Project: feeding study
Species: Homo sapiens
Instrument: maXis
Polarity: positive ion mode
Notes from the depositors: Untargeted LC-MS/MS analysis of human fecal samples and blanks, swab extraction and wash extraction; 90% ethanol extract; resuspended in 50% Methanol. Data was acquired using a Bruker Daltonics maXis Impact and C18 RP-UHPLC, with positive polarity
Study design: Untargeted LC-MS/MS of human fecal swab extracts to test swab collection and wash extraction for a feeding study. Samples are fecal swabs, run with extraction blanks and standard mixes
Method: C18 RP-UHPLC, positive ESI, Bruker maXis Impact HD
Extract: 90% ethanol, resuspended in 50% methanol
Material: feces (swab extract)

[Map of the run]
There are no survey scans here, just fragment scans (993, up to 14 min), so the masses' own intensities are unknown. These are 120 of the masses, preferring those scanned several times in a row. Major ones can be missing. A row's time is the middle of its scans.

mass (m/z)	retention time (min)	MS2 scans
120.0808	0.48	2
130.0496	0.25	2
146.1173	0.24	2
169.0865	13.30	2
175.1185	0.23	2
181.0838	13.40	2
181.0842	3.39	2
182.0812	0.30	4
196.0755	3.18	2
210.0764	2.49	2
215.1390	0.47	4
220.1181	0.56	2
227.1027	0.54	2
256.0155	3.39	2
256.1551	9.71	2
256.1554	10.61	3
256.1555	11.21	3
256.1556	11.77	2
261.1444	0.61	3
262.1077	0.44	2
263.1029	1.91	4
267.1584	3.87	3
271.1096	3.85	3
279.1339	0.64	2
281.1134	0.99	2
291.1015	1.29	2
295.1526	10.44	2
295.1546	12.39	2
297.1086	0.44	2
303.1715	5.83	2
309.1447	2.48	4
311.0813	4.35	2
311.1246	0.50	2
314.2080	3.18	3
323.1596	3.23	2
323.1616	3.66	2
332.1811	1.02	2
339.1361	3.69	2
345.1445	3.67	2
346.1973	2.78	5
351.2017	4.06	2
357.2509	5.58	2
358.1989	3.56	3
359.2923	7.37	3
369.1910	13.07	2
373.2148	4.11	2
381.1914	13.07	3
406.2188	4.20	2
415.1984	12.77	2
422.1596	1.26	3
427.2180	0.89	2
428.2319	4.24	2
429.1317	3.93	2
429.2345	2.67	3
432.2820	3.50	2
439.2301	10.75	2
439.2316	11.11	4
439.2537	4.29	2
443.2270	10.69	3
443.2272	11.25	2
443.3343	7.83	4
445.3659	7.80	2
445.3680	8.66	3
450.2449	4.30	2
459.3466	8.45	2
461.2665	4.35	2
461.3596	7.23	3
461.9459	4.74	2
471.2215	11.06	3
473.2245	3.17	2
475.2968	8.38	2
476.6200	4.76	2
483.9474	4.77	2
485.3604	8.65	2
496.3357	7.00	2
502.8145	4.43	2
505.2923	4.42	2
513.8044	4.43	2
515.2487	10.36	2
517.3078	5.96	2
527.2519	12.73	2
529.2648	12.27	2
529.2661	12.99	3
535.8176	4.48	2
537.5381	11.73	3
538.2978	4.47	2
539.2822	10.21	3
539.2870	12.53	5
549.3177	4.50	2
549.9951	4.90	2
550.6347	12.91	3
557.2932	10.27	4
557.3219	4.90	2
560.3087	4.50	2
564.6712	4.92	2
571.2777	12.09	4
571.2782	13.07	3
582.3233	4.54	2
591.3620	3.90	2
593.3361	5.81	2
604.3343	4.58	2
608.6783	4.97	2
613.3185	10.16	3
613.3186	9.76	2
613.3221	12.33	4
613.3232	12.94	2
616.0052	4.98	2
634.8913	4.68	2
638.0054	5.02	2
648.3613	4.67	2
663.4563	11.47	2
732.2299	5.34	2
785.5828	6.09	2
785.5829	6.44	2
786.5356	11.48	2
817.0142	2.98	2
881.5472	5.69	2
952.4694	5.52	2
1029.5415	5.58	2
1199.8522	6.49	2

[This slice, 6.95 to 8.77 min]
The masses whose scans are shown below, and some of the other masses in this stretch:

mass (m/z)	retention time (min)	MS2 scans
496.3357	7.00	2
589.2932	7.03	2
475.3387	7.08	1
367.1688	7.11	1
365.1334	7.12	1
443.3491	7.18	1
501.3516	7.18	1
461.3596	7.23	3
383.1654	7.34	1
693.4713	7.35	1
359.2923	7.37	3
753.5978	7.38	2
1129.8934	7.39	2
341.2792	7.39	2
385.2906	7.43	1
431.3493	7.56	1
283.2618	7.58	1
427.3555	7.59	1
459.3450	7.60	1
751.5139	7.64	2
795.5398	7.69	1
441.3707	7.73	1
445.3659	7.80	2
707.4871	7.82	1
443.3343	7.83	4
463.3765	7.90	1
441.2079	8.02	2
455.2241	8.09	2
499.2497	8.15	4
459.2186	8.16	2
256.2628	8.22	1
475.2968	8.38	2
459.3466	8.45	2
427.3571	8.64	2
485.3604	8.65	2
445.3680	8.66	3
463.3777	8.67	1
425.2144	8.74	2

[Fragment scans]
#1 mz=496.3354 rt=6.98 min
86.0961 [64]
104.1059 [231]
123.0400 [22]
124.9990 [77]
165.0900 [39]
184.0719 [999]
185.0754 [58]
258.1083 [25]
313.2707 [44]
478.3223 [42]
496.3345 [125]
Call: LPC 16:0, C24H50NO7P, [M+H]+ (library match).
Assigned peaks: 258.1083: C8H21NO6P+; 124.9990: C2H6O4P+; 104.1059: C5H14NO+; 86.0961: C5H12N+

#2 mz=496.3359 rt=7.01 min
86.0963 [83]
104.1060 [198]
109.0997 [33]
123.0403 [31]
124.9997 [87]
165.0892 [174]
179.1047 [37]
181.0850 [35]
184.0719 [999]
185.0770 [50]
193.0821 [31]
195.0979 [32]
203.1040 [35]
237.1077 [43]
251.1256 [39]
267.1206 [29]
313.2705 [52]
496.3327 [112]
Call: Ion formula C24H51NO7P+; adduct and structure open. (p = 0.98). Class: Glycerophospholipids. This scan alone may not settle the call.
Assigned peaks: 124.9997: C2H6O4P+; 104.1060: C5H14NO+; 86.0963: C5H12N+

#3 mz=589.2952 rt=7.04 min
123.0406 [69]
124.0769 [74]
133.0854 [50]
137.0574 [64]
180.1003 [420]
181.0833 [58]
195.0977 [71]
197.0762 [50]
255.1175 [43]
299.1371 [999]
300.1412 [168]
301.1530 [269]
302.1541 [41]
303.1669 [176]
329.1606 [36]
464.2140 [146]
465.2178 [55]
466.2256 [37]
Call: Likely formula C33H40N4O6 ([M+H]+, ion C33H41N4O6+). (p = 0.80). Class: Tetrapyrroles and derivatives.
Structure candidates for C33H40N4O6 [M+H]+, most likely first: C=CC1=C(C)C(Cc2[nH]c(Cc3[nH]c(CC4NC(=O)C(C)=C4C=C)c(C)c3CCC(=O)O)c(CCC(=O)O)c2C)NC1=O 0.22; other 0.78
Assigned peaks: 303.1669: C12H23N4O5+; 255.1175: C20H15+; 197.0762: C5H13N2O6+; 195.0977: C6H15N2O5+; 181.0833: C5H13N2O5+; 124.0769: C7H10NO+; 123.0406: C2H7N2O4+

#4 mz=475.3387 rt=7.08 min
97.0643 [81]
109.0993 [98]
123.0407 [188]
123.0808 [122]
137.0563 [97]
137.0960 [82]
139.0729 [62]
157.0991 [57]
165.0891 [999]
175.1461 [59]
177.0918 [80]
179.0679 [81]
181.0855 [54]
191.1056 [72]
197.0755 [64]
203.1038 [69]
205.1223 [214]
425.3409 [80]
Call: Best ion formula, uncertain: C29H47O5+. This scan alone may not settle the call. Much of the strong signal is not assigned to this ion.

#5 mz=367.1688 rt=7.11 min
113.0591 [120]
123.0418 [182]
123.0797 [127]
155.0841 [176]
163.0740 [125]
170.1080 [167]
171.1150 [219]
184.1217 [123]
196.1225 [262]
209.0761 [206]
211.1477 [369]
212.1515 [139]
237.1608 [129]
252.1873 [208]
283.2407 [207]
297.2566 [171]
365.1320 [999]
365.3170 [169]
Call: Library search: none. Formula: undetermined.

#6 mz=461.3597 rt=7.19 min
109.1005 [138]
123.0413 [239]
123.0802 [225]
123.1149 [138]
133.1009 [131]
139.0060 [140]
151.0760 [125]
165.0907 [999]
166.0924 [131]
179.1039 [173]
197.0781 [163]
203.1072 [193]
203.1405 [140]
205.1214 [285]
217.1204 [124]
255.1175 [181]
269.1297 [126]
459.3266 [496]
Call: Best ion formula, uncertain: C29H49O4+. This ion alone may not settle the call.

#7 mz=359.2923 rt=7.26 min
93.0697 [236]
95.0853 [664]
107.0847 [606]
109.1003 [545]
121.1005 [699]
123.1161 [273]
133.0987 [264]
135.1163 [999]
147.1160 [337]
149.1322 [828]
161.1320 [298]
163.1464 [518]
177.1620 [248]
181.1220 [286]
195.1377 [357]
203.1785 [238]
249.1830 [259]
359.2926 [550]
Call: Putatively Lithocholic acid (C24H40O3, [M+H-H2O]+): CC(CCC(=O)O)C1CCC2C3CCC4CC(O)CCC4(C)C3CCC12C.
Assigned peaks: 359.2926: C24H39O2+ (precursor); 249.1830: C16H25O2+; 203.1785: C15H23+; 195.1377: C12H19O2+; 181.1220: C11H17O2+; 161.1320: C12H17+; 149.1322: C11H17+; 147.1160: C11H15+; 135.1163: C10H15+; 123.1161: C9H15+; 121.1005: C9H13+; 109.1003: C8H13+; 107.0847: C8H11+; 95.0853: C7H11+

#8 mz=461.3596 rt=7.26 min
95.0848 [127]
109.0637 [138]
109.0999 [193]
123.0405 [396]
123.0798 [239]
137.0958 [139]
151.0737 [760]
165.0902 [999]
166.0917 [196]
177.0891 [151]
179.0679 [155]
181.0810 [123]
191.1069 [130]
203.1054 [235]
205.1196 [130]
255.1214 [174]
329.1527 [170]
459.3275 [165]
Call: Best ion formula, uncertain: C29H49O4+. This spectrum alone may not be enough to confirm it. Much of the strong signal is not assigned to this ion.

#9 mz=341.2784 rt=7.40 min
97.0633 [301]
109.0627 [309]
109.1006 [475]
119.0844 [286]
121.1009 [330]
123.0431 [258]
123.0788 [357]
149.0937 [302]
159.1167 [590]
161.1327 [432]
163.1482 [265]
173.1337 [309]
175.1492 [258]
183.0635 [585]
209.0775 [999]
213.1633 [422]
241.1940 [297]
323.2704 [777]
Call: Comes out with scan 7, and together they fit one molecule, C24H40O3, as [M+H-H2O]+ there and [M+H-2H2O]+ here. From this scan alone: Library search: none. Formula: undetermined.

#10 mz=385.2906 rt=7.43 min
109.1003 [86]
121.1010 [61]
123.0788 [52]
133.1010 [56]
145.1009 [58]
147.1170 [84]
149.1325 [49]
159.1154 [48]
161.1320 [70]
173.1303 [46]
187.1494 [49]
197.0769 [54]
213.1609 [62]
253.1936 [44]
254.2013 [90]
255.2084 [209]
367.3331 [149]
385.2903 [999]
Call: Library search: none. Formula: undetermined. Small ions: 147.1170 C11H15+.

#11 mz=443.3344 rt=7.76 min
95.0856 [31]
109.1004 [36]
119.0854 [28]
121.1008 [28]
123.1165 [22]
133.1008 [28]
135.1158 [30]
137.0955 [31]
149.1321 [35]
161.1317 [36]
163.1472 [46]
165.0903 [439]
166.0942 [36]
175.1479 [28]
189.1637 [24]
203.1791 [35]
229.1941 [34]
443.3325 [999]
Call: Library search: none. Candidate ion formulas, none certain: C25H47O6+, score 0.17. Small ions: 95.0856 C7H11+.

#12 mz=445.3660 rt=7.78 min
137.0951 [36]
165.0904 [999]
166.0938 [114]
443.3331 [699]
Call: Likely formula C29H48O3 ([M+H]+, ion C29H49O3+). (p = 0.85).
Structure candidates for C29H48O3 [M+H]+, most likely first: Cc1c(C)c2c(c(C)c1O)CCC(C)(CCCC(C)CCCC(C)CCCC(C)C=O)O2 (in silico) 0.08; Cc1c(C)c2c(c(C)c1O)CC(=O)C(C)(CCCC(C)CCCC(C)CCCC(C)C)O2 0.04; Cc1c(C)c2c(c(C)c1O)CCC(C)(CCCC(C)CCCC(C)CCCC1(C)CO1)O2 (in silico) 0.04; other 0.84
Assigned peaks: 165.0904: C10H13O2+

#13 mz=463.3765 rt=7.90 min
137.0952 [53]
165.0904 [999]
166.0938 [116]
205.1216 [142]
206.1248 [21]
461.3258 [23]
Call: Best ion formula, uncertain: C29H51O4+. This ion alone may not settle the call. (p = 0.74).
Assigned peaks: 205.1216: C13H17O2+; 165.0904: C10H13O2+; 137.0952: C9H13O+

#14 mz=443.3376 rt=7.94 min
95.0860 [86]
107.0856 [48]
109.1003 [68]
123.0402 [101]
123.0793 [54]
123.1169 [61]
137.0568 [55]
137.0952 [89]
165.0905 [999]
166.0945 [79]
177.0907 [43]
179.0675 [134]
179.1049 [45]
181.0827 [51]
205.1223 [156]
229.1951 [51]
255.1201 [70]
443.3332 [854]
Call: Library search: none. Formula: undetermined. Small ions: 123.1169 C9H15+, 95.0860 C7H11+.

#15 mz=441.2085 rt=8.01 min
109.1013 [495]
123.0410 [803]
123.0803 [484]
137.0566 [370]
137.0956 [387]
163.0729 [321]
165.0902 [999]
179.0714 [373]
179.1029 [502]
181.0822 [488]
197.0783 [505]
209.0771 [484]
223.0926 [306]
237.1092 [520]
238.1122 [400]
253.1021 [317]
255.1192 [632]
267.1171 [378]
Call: Likely formula C20H34O9 ([M+Na]+, ion C20H34NaO9+). This scan alone may not settle the call. (p = 0.81).
Assigned peaks: 255.1192: C11H20NaO5+; 237.1092: C11H18NaO4+; 223.0926: C10H16NaO4+; 209.0771: C9H14NaO4+; 197.0783: C8H14NaO4+; 181.0822: C8H14NaO3+; 179.1029: C9H16NaO2+; 179.0714: C10H11O3+; 163.0729: C8H12NaO2+; 137.0956: C9H13O+; 137.0566: C6H10NaO2+; 123.0803: C8H11O+; 123.0410: C5H8NaO2+; 109.1013: C8H13+

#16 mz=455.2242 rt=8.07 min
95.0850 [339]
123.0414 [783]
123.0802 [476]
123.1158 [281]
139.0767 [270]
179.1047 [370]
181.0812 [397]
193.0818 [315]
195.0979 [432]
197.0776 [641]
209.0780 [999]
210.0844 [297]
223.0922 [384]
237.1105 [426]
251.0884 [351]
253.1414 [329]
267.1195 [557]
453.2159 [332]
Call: Likely formula C21H36O9 ([M+Na]+, ion C21H36NaO9+). This scan alone may not settle the call. (p = 0.84).
Assigned peaks: 267.1195: C12H20NaO5+; 253.1414: C12H22NaO4+; 251.0884: C11H16NaO5+; 209.0780: C9H14NaO4+; 197.0776: C8H14NaO4+; 195.0979: C9H16NaO3+; 179.1047: C9H16NaO2+; 139.0767: C8H11O2+; 123.0802: C8H11O+; 123.0414: C5H8NaO2+; 95.0850: C7H11+

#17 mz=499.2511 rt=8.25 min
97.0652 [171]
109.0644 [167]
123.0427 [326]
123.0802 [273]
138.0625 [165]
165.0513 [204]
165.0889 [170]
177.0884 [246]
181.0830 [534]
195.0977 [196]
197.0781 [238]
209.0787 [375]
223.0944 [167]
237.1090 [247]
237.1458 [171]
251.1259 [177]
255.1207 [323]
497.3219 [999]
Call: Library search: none. Formula: undetermined.

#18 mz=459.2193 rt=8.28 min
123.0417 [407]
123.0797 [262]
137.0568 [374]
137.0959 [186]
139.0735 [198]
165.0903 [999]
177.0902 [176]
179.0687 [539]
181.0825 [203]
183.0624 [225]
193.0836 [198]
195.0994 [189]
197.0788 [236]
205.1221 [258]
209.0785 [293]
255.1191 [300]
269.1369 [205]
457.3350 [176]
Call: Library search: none. Candidate ion formulas, none certain: C20H36NaO10+, score 0.11.

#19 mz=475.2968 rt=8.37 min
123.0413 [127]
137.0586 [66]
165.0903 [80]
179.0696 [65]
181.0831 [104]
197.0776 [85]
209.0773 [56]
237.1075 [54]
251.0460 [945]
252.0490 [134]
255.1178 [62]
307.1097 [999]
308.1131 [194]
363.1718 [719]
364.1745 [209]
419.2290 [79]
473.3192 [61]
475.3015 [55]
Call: Likely formula C28H43O4P ([M+H]+, ion C28H44O4P+). (p = 0.87).
Structure candidates for C28H43O4P [M+H]+, most likely first: bis(2,4-ditert-butylphenyl) hydrogen phosphate, CC(C)(C)c1ccc(OP(=O)(O)Oc2ccc(C(C)(C)C)cc2C(C)(C)C)c(C(C)(C)C)c1 0.44; bis(2,6-ditert-butylphenyl) hydrogen phosphate, CC(C)(C)c1cccc(C(C)(C)C)c1OP(=O)(O)Oc1c(C(C)(C)C)cccc1C(C)(C)C 0.07; bis(4-tert-butylphenyl) 2-ethylhexyl phosphate, CCCCC(CC)COP(=O)(Oc1ccc(C(C)(C)C)cc1)Oc1ccc(C(C)(C)C)cc1 0.04; CC(C)(C)CC(C)(C)c1ccc(OP(=O)(O)Oc2ccc(C(C)(C)CC(C)(C)C)cc2)cc1 0.03; other 0.42
Assigned peaks: 475.3015: C28H44O4P+ (precursor); 363.1718: C20H28O4P+; 307.1097: C16H20O4P+; 255.1178: C20H15+; 251.0460: C12H12O4P+

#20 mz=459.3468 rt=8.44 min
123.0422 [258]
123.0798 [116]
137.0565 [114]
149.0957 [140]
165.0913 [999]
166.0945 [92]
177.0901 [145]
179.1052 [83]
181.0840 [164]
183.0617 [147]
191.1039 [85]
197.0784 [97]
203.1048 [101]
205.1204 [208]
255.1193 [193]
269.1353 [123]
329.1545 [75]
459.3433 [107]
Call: Best ion formula, uncertain: C29H47O4+. (p = 0.72).
Assigned peaks: 459.3433: C29H47O4+ (precursor); 177.0901: C11H13O2+; 165.0913: C10H13O2+; 149.0957: C10H13O+; 123.0798: C8H11O+

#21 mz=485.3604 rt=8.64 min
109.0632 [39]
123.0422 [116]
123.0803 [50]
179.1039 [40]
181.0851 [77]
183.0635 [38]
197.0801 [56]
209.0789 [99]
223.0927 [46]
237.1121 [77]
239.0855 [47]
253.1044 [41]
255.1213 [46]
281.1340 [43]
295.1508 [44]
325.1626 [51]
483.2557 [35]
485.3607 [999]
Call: Best ion formula, uncertain: C31H49O4+. This scan alone may not settle the call.

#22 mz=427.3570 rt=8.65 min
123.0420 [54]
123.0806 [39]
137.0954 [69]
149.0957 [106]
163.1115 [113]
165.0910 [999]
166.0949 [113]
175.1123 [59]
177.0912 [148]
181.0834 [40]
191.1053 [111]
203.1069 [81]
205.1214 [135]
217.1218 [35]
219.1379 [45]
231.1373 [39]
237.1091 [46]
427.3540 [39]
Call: Ion formula C29H47O2+; adduct and structure open. (p = 0.94).
Structure candidates for C29H46O2 [M+H]+, most likely first: CC(C)=CCCC(C)=CCCC(C)CCCC1(C)CCc2c(C)c(O)c(C)c(C)c2O1 0.42; other 0.58
Assigned peaks: 427.3540: C29H47O2+ (precursor); 219.1379: C14H19O2+; 205.1214: C13H17O2+; 203.1069: C13H15O2+; 191.1053: C12H15O2+; 177.0912: C11H13O2+; 175.1123: C12H15O+; 165.0910: C10H13O2+; 163.1115: C11H15O+; 149.0957: C10H13O+; 137.0954: C9H13O+

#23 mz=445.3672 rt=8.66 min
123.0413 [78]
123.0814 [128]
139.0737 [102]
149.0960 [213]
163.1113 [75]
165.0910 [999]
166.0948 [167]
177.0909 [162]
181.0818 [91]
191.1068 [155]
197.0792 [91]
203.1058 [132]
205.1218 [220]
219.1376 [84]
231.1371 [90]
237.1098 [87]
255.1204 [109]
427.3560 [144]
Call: Ion formula C29H49O3+; adduct and structure open. (p = 1.00). Class: Prenol lipids.
Assigned peaks: 427.3560: C29H47O2+ (H2O lost); 231.1371: C15H19O2+; 219.1376: C14H19O2+; 205.1218: C13H17O2+; 203.1058: C13H15O2+; 191.1068: C12H15O2+; 177.0909: C11H13O2+; 165.0910: C10H13O2+; 163.1113: C11H15O+; 149.0960: C10H13O+; 123.0814: C8H11O+

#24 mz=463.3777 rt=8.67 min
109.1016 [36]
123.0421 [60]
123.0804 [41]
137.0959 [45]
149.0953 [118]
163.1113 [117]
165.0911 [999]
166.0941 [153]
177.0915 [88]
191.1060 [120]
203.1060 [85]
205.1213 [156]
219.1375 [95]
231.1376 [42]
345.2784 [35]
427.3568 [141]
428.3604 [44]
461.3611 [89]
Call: Likely formula C29H50O4 ([M+H]+, ion C29H51O4+). (p = 0.96). Class: Prenol lipids.
Structure candidates for C29H50O4 [M+H]+, most likely first: Cc1c(C)c2c(c(C)c1O)CCC(C)(CCCC(C)CCCC(C)(O)CCCC(C)(C)O)O2 0.22; Cc1c(C)c2c(c(C)c1O)CCC(C)(CCCC(C)CC(O)CC(C)CCCC(C)(C)O)O2 0.05; CC1=C(C)C(=O)C(CCC(C)(O)CCCC(C)CCCC(C)CCCC(C)CO)=C(C)C1=O 0.04; other 0.69
Assigned peaks: 427.3568: C29H47O2+ (2 H2O lost); 231.1376: C15H19O2+; 219.1375: C14H19O2+; 205.1213: C13H17O2+; 203.1060: C13H15O2+; 191.1060: C12H15O2+; 177.0915: C11H13O2+; 165.0911: C10H13O2+; 163.1113: C11H15O+; 149.0953: C10H13O+; 137.0959: C9H13O+; 123.0804: C8H11O+

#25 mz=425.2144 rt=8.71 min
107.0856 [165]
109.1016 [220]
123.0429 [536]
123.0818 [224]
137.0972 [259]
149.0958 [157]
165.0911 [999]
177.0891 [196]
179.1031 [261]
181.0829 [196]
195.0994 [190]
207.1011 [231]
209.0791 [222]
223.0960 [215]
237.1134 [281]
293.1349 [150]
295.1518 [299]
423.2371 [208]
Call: Best ion formula, uncertain: C20H34NaO8+. This spectrum alone may not be enough to confirm it. (p = 0.68).
Assigned peaks: 293.1349: C14H22NaO5+; 237.1134: C13H17O4+; 209.0791: C9H14NaO4+; 195.0994: C9H16NaO3+; 181.0829: C8H14NaO3+; 179.1031: C9H16NaO2+; 177.0891: C9H14NaO2+; 165.0911: C10H13O2+; 149.0958: C10H13O+; 137.0972: C9H13O+; 123.0818: C8H11O+; 109.1016: C8H13+; 107.0856: C8H11+

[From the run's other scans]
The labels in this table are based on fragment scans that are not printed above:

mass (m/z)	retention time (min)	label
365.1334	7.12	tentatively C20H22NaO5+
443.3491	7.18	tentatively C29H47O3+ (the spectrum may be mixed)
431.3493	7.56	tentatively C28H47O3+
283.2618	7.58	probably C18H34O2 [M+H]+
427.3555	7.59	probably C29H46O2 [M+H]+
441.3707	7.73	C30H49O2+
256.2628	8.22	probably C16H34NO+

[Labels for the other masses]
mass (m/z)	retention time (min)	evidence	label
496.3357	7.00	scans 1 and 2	putatively LPC 16:0, C24H50NO7P [M+H]+
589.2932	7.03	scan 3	probably C33H40N4O6 [M+H]+
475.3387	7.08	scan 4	tentatively C29H47O5+ (the spectrum may be mixed)
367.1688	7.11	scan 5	unassigned
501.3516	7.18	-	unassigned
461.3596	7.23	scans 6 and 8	tentatively C29H49O4+
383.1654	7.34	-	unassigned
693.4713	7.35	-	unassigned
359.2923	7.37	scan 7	putatively Lithocholic acid, C24H40O3 [M+H-H2O]+
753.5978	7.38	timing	probably [2M+H]+ of the molecule that gives 359.2923 (putatively Lithocholic acid)
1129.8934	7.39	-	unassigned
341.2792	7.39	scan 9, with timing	probably [M+H-2H2O]+ of the molecule that gives 359.2923 (putatively Lithocholic acid)
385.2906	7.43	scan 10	unassigned
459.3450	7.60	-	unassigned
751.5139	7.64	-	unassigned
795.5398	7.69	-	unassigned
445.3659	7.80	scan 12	probably C29H48O3 [M+H]+
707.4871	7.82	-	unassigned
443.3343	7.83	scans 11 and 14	unassigned
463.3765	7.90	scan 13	tentatively C29H51O4+
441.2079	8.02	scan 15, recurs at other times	probably C20H34O9 [M+Na]+ (perhaps background, or a peak's tail)
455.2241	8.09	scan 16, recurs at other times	probably C21H36O9 [M+Na]+ (perhaps background, or a peak's tail)
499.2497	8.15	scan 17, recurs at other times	unassigned (perhaps background, or a peak's tail)
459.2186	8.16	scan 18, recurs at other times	unassigned (perhaps background, or a peak's tail)
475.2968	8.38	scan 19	probably C28H43O4P [M+H]+
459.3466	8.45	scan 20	tentatively C29H47O4+
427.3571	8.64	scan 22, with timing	probably [M+H-2H2O]+ of the molecule that gives 463.3777 (C29H50O4)
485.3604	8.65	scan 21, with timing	tentatively C31H49O4+, though it may just be [M+Na]+ of the molecule that gives 463.3777 (C29H50O4)
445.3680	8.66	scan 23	C29H49O3+
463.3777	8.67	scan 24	probably C29H50O4 [M+H]+
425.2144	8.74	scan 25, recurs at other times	tentatively C20H34NaO8+ (perhaps background, or a peak's tail)

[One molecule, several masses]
- At 7.37 min, 3 masses probably come from one molecule, putatively Lithocholic acid (C24H40O3): 359.2923 [M+H-H2O]+, 341.2792 [M+H-2H2O]+ and 753.5978 [2M+H]+.
- At 8.67 min, 2 masses probably come from one molecule, C29H50O4: 463.3777 [M+H]+ and 427.3571 [M+H-2H2O]+.